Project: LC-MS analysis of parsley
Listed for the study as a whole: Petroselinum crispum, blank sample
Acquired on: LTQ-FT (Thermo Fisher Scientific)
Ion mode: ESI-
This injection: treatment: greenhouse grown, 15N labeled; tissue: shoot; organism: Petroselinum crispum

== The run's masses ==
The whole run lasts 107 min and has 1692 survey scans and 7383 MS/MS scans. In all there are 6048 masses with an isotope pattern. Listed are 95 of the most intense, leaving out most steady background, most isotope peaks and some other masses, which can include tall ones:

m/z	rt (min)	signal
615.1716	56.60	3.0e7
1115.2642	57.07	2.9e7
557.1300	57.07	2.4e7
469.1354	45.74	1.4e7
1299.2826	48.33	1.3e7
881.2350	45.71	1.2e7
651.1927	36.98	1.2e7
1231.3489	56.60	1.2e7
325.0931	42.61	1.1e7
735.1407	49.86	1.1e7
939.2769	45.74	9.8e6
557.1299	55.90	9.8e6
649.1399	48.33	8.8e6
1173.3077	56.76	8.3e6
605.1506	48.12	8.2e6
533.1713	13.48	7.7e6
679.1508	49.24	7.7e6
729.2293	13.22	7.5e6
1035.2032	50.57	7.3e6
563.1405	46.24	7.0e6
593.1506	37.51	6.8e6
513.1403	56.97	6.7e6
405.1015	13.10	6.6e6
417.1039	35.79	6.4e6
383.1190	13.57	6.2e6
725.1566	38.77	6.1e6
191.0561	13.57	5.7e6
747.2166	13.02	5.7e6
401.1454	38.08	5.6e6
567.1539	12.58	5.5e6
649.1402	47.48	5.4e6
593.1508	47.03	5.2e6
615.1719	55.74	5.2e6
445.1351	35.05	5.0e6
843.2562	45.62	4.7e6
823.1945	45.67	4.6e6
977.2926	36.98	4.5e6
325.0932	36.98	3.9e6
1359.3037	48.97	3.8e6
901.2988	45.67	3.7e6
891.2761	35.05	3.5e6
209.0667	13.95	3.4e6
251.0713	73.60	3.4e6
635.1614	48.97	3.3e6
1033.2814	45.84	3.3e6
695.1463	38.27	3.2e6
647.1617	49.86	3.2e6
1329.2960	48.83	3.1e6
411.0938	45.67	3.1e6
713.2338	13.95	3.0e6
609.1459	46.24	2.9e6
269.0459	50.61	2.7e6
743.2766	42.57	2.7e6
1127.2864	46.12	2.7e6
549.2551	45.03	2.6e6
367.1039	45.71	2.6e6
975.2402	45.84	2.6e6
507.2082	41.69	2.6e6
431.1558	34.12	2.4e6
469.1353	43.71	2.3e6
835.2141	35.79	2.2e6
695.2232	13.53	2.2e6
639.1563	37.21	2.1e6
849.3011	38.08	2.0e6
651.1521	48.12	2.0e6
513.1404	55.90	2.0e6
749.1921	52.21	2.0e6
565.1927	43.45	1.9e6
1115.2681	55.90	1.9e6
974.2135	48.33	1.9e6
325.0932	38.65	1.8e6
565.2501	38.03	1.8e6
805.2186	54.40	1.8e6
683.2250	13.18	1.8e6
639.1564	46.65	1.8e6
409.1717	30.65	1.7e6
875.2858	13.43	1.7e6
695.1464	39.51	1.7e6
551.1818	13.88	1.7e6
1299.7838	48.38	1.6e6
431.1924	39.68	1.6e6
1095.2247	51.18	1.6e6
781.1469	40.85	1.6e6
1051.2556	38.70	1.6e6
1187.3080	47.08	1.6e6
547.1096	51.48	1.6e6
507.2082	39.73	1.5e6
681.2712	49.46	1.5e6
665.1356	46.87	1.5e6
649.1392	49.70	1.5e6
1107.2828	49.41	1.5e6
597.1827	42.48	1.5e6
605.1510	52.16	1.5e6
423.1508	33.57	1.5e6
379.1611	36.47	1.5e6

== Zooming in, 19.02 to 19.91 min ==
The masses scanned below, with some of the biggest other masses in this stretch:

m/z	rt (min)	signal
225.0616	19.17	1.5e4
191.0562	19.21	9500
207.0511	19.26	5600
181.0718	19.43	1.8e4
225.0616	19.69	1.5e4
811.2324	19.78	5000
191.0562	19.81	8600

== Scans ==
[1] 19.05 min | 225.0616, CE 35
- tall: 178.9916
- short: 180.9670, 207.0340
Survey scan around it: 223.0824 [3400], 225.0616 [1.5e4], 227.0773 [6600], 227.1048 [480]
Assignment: Tentative composition C7H13O8-. Much of the strong signal is not assigned to this ion.

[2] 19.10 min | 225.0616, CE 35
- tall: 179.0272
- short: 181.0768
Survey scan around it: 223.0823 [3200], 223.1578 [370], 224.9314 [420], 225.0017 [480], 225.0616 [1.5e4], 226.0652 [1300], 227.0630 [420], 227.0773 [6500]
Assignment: Tentative composition C7H13O8-. This ion alone may not settle the call. Much of the strong signal is not assigned to this ion.

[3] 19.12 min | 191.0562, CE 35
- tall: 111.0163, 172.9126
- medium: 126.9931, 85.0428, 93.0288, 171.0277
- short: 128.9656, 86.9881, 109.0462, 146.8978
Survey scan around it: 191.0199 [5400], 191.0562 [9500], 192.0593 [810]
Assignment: Tentative composition C7H11O6-. A better scan would help confirm this. Much of the strong signal is not assigned to this ion.

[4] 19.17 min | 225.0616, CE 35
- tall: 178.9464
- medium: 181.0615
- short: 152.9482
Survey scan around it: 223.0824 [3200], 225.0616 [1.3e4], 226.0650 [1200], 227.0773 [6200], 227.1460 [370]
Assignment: Tentative composition C7H13O8-. A better scan would help confirm this. Much of the strong signal is not assigned to this ion.

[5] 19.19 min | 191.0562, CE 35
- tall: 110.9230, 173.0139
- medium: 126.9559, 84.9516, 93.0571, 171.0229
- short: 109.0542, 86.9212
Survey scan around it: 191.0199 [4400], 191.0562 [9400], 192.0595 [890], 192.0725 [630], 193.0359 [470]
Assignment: Tentative composition C7H11O6-. A better scan would help confirm this. Much of the strong signal is not assigned to this ion.

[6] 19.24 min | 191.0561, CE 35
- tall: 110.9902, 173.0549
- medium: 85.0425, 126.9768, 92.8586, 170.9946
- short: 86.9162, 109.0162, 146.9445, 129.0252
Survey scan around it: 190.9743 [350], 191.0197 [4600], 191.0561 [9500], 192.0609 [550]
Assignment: Tentative composition C7H11O6-. A better scan would help confirm this. Much of the strong signal is not assigned to this ion.

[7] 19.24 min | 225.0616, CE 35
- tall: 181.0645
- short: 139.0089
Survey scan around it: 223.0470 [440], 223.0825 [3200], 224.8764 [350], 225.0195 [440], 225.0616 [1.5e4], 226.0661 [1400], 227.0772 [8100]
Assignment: Tentative composition C7H13O8-. A better scan would help confirm this. Much of the strong signal is not assigned to this ion.

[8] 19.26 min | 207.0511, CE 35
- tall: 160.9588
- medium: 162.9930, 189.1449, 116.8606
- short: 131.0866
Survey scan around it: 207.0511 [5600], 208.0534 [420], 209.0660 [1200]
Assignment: Tentative composition C7H11O7-. A better scan would help confirm this. Much of the strong signal is not assigned to this ion.

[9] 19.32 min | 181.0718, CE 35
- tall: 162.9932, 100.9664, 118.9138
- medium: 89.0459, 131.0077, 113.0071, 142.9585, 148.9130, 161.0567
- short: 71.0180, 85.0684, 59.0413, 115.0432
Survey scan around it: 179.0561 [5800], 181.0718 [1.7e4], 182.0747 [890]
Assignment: Tentative composition C6H13O6-. Much of the strong signal is not assigned to this ion.

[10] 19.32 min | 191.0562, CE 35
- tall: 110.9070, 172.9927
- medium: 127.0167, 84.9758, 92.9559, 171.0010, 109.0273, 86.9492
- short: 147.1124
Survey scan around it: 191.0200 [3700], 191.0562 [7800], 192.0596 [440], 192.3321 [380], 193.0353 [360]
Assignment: Tentative composition C7H11O6-. Much of the strong signal is not assigned to this ion.

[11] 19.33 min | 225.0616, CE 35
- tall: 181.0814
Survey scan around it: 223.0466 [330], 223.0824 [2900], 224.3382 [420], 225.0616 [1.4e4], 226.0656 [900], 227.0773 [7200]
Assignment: Tentative composition C7H13O8-. This ion alone may not settle the call. Much of the strong signal is not assigned to this ion.

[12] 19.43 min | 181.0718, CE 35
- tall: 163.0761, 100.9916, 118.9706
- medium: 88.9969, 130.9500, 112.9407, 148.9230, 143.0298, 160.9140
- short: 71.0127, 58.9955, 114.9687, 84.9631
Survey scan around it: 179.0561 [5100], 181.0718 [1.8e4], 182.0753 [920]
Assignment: Tentative composition C6H13O6-. Much of the strong signal is not assigned to this ion.

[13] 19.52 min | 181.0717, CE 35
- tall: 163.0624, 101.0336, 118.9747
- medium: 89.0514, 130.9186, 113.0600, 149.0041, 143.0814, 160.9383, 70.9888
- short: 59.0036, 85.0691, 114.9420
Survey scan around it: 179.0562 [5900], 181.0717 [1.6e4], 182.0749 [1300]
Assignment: Likely formula C6H14O6 ([M-H]-, ion C6H13O6-). Much of the strong signal is not assigned to this ion.

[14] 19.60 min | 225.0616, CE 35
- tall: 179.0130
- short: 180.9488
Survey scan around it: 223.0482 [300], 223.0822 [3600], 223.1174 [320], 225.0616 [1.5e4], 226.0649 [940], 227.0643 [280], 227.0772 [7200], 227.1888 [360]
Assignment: Tentative composition C7H13O8-. A better scan would help confirm this. Much of the strong signal is not assigned to this ion.

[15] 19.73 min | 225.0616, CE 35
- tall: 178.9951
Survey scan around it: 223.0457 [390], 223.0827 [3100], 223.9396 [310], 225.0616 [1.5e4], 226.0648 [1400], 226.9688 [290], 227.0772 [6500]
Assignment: Composition C7H13O8-; not identified further. A better scan would help confirm this. Much of the strong signal is not assigned to this ion.

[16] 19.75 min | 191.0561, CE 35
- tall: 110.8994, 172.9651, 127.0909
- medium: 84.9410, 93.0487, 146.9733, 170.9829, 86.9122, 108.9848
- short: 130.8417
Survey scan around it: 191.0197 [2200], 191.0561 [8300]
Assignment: Tentative composition C7H11O6-. Much of the strong signal is not assigned to this ion.

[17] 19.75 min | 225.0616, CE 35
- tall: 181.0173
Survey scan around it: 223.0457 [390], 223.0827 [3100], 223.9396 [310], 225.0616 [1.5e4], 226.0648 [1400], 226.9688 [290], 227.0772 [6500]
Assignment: Composition C7H13O8-; not identified further. A better scan would help confirm this. Much of the strong signal is not assigned to this ion.

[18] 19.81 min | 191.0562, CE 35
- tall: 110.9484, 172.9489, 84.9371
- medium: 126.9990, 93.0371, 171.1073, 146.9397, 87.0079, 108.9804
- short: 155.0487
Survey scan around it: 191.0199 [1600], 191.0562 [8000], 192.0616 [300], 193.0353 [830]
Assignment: Tentative composition C7H11O6-. A better scan would help confirm this. Much of the strong signal is not assigned to this ion.

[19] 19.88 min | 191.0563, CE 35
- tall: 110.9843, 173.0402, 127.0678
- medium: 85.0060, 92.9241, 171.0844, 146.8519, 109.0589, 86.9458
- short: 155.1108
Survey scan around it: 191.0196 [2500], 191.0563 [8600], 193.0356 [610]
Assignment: Tentative composition C7H11O6-. A better scan would help confirm this. Much of the strong signal is not assigned to this ion.

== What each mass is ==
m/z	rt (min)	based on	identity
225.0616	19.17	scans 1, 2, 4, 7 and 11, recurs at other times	tentatively C7H13O8- (the spectrum may be mixed) (perhaps background, or a peak's tail)
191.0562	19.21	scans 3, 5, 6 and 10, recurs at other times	tentatively C7H11O6- (the spectrum may be mixed) (perhaps background, or a peak's tail)
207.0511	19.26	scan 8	tentatively C7H11O7- (the spectrum may be mixed)
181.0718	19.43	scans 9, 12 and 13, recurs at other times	probably C6H14O6 [M-H]- (the spectrum may be mixed) (perhaps background, or a peak's tail)
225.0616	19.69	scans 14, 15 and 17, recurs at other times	tentatively C7H13O8- (the spectrum may be mixed) (perhaps background, or a peak's tail)
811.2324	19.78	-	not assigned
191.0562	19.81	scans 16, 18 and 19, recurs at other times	tentatively C7H11O6- (the spectrum may be mixed) (perhaps background, or a peak's tail)